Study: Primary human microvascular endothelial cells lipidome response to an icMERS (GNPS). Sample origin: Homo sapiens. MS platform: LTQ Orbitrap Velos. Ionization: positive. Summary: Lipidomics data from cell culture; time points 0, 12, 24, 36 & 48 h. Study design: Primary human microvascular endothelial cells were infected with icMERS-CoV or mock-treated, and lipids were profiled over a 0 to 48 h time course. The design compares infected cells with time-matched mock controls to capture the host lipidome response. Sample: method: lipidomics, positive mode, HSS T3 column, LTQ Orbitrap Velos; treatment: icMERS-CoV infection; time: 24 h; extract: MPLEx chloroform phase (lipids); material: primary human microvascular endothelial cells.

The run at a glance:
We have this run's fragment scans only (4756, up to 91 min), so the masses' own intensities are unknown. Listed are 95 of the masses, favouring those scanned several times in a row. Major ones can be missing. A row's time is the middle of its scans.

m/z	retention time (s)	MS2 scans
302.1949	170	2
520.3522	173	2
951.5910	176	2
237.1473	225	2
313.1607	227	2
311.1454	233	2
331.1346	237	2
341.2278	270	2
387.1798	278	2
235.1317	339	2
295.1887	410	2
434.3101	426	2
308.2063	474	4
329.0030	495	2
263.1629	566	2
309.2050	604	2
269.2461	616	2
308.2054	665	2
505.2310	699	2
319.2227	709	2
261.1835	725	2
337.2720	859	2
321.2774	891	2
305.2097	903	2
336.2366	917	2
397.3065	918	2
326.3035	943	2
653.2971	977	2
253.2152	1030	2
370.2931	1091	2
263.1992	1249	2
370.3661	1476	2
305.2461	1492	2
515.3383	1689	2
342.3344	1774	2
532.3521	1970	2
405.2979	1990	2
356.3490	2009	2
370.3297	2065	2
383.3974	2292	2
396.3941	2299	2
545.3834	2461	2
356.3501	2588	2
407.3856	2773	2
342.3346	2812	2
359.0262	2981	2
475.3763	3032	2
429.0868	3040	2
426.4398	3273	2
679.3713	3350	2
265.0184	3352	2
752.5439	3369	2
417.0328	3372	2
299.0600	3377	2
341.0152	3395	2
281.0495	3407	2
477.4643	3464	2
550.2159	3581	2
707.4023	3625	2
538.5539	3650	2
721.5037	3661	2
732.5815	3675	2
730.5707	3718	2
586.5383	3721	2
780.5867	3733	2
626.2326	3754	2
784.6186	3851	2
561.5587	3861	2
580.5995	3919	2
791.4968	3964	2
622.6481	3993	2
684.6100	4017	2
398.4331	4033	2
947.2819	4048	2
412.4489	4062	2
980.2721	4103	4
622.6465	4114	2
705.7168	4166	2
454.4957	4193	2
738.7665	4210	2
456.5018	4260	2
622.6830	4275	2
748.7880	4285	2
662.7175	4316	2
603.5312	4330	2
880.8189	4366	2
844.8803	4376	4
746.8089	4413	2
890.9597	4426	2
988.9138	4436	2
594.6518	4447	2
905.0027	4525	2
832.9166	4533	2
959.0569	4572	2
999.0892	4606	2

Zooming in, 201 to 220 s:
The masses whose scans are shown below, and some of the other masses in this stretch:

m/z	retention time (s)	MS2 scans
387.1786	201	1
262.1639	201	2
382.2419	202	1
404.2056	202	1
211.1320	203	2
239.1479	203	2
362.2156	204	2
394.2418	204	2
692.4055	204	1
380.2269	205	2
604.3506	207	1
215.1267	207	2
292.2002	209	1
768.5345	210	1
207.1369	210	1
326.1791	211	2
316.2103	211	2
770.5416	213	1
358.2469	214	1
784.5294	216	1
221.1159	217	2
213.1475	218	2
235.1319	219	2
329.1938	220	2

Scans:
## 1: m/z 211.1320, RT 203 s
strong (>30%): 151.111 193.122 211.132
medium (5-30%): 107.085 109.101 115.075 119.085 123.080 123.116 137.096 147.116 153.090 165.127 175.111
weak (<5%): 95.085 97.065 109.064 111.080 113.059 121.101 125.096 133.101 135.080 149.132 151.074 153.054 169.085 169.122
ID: Ion C12H19O3+, likely [M+H]+ of C12H18O3; structure open. (p = 0.85).
Peak assignments:
  m/z 211.132 precursor
  m/z 193.122 C12H17O2+ (H2O lost)
  m/z 175.111 C12H15O+ (2 H2O lost)
  m/z 165.127 C11H17O+ (CH2O2 lost)
  m/z 153.090 C9H13O2+ (C3H6O lost)
  m/z 151.111 C10H15O+ (C2H4O2 lost)
  m/z 147.116 C11H15+ (CH2O2 + H2O lost)
  m/z 137.096 C9H13O+ (C3H6O2 lost)
  m/z 123.116 C9H15+ (C3H4O3 lost)
  m/z 123.080 C8H11O+ (C4H8O2 lost)
  m/z 119.085 C9H11+ (C3H8O3 lost)
  m/z 115.075 C6H11O2+ (C6H8O lost)
  m/z 109.101 C8H13+ (C4H6O3 lost)
  m/z 109.064 C7H9O+ (C5H10O2 lost)
  m/z 107.085 C8H11+ (C4H8O3 lost)

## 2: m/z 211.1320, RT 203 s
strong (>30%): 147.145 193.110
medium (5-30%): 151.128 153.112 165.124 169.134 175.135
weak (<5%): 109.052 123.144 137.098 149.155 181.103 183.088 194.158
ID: Ion formula C12H19O3+; adduct and structure open. A better scan would help confirm this. Much of the strong signal is not assigned to this ion.

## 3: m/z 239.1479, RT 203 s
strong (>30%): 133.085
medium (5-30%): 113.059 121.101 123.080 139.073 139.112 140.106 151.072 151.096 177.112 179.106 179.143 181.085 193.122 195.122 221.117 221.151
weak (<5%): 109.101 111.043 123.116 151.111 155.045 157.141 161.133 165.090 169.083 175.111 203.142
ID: [M+H]+ of C10H22O6, probably pentaethylene glycol, OCCOCCOCCOCCOCCO. (p = 0.85). Likely class: Organooxygen compounds.
Chance of each structure for C10H22O6 [M+H]+:
  pentaethylene glycol, OCCOCCOCCOCCOCCO, p=85%
  something else, p=15%
Peak assignments:
  m/z 195.122 C8H19O5+ (C2H4O lost)
  m/z 177.112 C8H17O4+ (*CCOCCOCCOCCO)
  m/z 151.096 C6H15O4+ (*OCCOCCOCCO)
  m/z 139.112 C9H15O+
  m/z 133.085 C6H13O3+ (*CCOCCOCCO)
  m/z 123.080 C8H11O+
  m/z 121.101 C9H13+
  m/z 113.059 C6H9O2+
  m/z 111.043 C6H7O2+
  m/z 109.101 C8H13+

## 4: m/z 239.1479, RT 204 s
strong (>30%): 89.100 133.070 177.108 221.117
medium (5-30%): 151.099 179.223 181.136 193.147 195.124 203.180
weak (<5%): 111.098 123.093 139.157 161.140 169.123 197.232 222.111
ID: Ion formula C10H23O6+; adduct and structure open. A better scan would help confirm this. Much of the strong signal is not assigned to this ion.

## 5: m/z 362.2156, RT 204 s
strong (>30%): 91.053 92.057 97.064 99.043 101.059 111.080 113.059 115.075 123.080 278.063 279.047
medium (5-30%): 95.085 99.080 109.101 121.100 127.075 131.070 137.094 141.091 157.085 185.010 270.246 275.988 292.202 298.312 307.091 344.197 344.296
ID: Ion C17H32NO7+, likely [M+NH4]+ of C17H28O7; structure open. (p = 0.70).
Chance of each structure for C17H28O7 [M+NH4]+:
  C=C(C)C(O)(C1COC(C)(C)O1)C(OC(C)=O)C1COC(C)(C)O1, p=6%
  Monic acid A, CC(=CC(=O)O)CC1OCC(CC2OC2C(C)C(C)O)C(O)C1O, p=5%
  something else, p=89%
Peak assignments:
  m/z 157.085 C8H13O3+
  m/z 141.091 C8H13O2+
  m/z 131.070 C6H11O3+
  m/z 127.075 C7H11O2+
  m/z 123.080 C8H11O+
  m/z 121.100 C9H13+
  m/z 115.075 C6H11O2+
  m/z 113.059 C6H9O2+
  m/z 111.080 C7H11O+
  m/z 109.101 C8H13+
  m/z 101.059 C5H9O2+
  m/z 99.080 C6H11O+
  m/z 99.043 C5H7O2+
  m/z 97.064 C6H9O+
  m/z 95.085 C7H11+
  m/z 91.053 C7H7+

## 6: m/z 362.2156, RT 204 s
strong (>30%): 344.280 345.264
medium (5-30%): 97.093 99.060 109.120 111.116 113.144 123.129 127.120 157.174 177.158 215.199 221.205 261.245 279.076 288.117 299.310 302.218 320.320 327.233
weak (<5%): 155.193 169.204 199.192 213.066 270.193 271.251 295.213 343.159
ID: Best ion formula, uncertain: C17H32NO7+. A better scan would help confirm this. Much of the strong signal is not assigned to this ion.

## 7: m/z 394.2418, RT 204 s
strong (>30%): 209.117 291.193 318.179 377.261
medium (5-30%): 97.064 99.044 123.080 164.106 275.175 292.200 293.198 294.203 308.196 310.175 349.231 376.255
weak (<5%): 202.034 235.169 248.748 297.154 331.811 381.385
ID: Fragments with one fitting formula: 164.106 C10H14NO+, 123.080 C8H11O+, 99.044 C5H7O2+, 97.064 C6H9O+. No confident formula. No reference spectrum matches.

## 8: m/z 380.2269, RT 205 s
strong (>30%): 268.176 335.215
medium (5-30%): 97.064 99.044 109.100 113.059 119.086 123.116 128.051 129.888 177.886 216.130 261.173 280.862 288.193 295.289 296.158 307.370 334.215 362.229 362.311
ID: Fragments with one fitting formula: 123.116 C9H15+, 113.059 C6H9O2+, 99.044 C5H7O2+, 97.064 C6H9O+. No confident formula. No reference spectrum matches.

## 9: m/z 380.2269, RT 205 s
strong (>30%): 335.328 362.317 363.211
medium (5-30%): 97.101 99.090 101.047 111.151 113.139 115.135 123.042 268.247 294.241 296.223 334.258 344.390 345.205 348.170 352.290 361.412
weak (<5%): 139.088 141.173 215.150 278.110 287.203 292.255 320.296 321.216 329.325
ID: Best ion formula, uncertain: C17H34NO8+. Another ion of the same compound would help confirm this. Much of the strong signal is not assigned to this ion.

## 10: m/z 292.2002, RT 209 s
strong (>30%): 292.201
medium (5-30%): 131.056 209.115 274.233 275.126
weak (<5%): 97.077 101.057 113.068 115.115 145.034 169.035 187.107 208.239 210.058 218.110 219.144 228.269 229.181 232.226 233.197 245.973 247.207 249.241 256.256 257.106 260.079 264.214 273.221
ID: Ion formula C16H26N3O2+; adduct and structure open. A better scan would help confirm this.

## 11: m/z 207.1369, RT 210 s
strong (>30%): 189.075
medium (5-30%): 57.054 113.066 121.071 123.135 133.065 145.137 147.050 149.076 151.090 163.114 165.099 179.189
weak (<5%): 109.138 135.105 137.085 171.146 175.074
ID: Ion formula C13H19O2+; adduct and structure open. A better scan would help confirm this. Much of the strong signal is not assigned to this ion.

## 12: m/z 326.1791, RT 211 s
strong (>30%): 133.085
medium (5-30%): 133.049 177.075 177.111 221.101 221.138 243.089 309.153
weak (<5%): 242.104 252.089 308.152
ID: [M+NH4]+ of C13H24O8; a weak lead is 1,3,6,9,12,15,18-heptaoxacycloicosan-2-one, O=C1OCCOCCOCCOCCOCCOCCO1 or something close to it. (p = 0.51).
Chance of each structure for C13H24O8 [M+NH4]+:
  1,3,6,9,12,15,18-heptaoxacycloicosan-2-one, O=C1OCCOCCOCCOCCOCCOCCO1, p=45%
  1,4,7,10,13,16-hexaoxacyclooctadecane-2-carboxylic acid, O=C(O)C1COCCOCCOCCOCCOCCO1, p=5%
  something else, p=50%
Peak assignments:
  m/z 309.153 C13H25O8+ (NH3 lost)
  m/z 221.138 C10H21O5+ (C3H7NO3 lost)
  m/z 221.101 C9H17O6+ (C4H11NO2 lost)
  m/z 177.111 C8H17O4+ (C5H11NO4 lost)
  m/z 177.075 C7H13O5+ (C6H15NO3 lost)
  m/z 133.085 C6H13O3+ (C7H15NO5 lost)
  m/z 133.049 C5H9O4+ (C8H19NO4 lost)

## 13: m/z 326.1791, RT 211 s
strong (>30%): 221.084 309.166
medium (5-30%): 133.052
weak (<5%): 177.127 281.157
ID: Ion formula C13H28NO8+; adduct and structure open. A better scan would help confirm this. Much of the strong signal is not assigned to this ion.

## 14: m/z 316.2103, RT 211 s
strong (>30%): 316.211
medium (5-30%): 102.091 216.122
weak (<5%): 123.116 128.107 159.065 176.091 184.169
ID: [M+H]+ of C16H29NO5; a weak lead is COC(=O)CCC(=O)OCCN1C(C)(C)CC(O)CC1(C)C or something close to it. (p = 0.52). Likely class: Fatty Acyls.
Chance of each structure for C16H29NO5 [M+H]+:
  COC(=O)CCC(=O)OCCN1C(C)(C)CC(O)CC1(C)C, p=37%
  C=C(CC(=O)OC)OOCCN1C(C)(C)CC(O)CC1(C)C, p=7%
  COC(=O)CCC(=O)OCCN1C(C)(C)CCC(O)C1(C)C, p=5%
  something else, p=51%
Peak assignments:
  m/z 316.211 precursor
  m/z 216.122 C10H18NO4+ (C6H12O lost)
  m/z 184.169 C11H22NO+ (C5H8O4 lost)
  m/z 176.091 C7H14NO4+ (C9H16O lost)
  m/z 159.065 C7H11O4+ (C9H19NO lost)
  m/z 128.107 C7H14NO+ (C9H16O4 lost)
  m/z 123.116 C9H15+ (C7H15NO5 lost)
  m/z 102.091 C5H12NO+

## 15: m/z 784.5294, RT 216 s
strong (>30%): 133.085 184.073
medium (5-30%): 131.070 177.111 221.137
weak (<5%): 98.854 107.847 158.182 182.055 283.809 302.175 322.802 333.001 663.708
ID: Fragments with one fitting formula: 133.085 C6H13O3+, 131.070 C6H11O3+. No confident formula. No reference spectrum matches.

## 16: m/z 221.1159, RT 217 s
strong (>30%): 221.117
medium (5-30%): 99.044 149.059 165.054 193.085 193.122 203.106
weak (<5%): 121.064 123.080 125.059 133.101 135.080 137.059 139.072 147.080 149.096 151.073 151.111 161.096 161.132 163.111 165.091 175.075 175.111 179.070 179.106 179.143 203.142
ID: Ion formula C13H17O3+; adduct and structure open. (p = 1.00).
Peak assignments:
  m/z 221.117 precursor
  m/z 203.106 C13H15O2+ (H2O lost)
  m/z 193.122 C12H17O2+ (CO lost)
  m/z 193.085 C11H13O3+ (C2H4 lost)
  m/z 179.106 C11H15O2+ (C2H2O lost)
  m/z 179.070 C10H11O3+ (C3H6 lost)
  m/z 175.111 C12H15O+ (CH2O2 lost)
  m/z 175.075 C11H11O2+ (C2H6O lost)
  m/z 165.091 C10H13O2+ (C3H4O lost)
  m/z 165.054 C9H9O3+ (C4H8 lost)
  m/z 163.111 C11H15O+ (C2H2O2 lost)
  m/z 161.096 C11H13O+ (C2H4O2 lost)
  m/z 151.111 C10H15O+ (C3H2O2 lost)
  m/z 149.096 C10H13O+ (C3H4O2 lost)
  m/z 149.059 C9H9O2+ (C4H8O lost)
  m/z 147.080 C10H11O+ (C3H6O2 lost)
  m/z 137.059 C8H9O2+ (C5H8O lost)
  m/z 135.080 C9H11O+ (C4H6O2 lost)
  m/z 133.101 C10H13+ (C3H4O3 lost)
  m/z 125.059 C7H9O2+ (C6H8O lost)
  m/z 123.080 C8H11O+ (C5H6O2 lost)
  m/z 121.064 C8H9O+ (C5H8O2 lost)
  m/z 99.044 C5H7O2+ (C8H10O lost)

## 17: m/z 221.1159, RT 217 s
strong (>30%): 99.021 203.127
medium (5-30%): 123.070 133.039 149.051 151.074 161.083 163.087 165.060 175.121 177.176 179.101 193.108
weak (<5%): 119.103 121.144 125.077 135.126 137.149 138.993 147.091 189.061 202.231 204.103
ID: Ion formula C13H17O3+; adduct and structure open. A better scan would help confirm this. Much of the strong signal is not assigned to this ion.

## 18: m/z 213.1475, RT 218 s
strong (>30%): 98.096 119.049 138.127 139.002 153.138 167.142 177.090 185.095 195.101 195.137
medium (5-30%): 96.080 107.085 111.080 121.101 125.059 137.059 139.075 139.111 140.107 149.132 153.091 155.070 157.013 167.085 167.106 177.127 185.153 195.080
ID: Best ion formula, uncertain: C12H21O3+. A better scan would help confirm this.

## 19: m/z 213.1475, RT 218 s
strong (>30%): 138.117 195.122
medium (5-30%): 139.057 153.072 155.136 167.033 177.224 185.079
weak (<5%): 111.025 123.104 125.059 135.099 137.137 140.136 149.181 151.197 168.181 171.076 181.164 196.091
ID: Best ion formula, uncertain: C12H21O3+. Much of the strong signal is not assigned to this ion.

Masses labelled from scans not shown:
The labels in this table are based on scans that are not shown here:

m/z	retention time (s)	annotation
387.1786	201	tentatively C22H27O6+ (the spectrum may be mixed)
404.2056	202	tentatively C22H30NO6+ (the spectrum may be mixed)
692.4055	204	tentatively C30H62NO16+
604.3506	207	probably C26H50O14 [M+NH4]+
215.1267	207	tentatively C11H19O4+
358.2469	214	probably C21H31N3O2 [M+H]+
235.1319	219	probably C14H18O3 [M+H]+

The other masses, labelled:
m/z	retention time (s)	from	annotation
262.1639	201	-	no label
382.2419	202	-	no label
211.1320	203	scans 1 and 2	probably C12H18O3 [M+H]+
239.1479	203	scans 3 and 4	likely pentaethylene glycol, C10H22O6 [M+H]+, usually a lab contaminant
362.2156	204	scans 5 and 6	probably C17H28O7 [M+NH4]+
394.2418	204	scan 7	no label
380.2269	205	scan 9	tentatively C17H34NO8+ (the spectrum may be mixed)
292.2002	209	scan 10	probably C16H26N3O2+
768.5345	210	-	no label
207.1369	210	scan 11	probably C13H19O2+ (the spectrum may be mixed)
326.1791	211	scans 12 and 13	tentatively 1,3,6,9,12,15,18-heptaoxacycloicosan-2-one or an isomer, C13H24O8 [M+NH4]+, usually a lab contaminant
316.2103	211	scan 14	tentatively COC(=O)CCC(=O)OCCN1C(C)(C)CC(O)CC1(C)C or an isomer, C16H29NO5 [M+H]+, usually a lab contaminant
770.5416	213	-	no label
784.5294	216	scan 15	no label
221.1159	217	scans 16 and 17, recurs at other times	C13H17O3+ (perhaps background, or a peak's tail)
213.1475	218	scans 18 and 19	tentatively C12H21O3+
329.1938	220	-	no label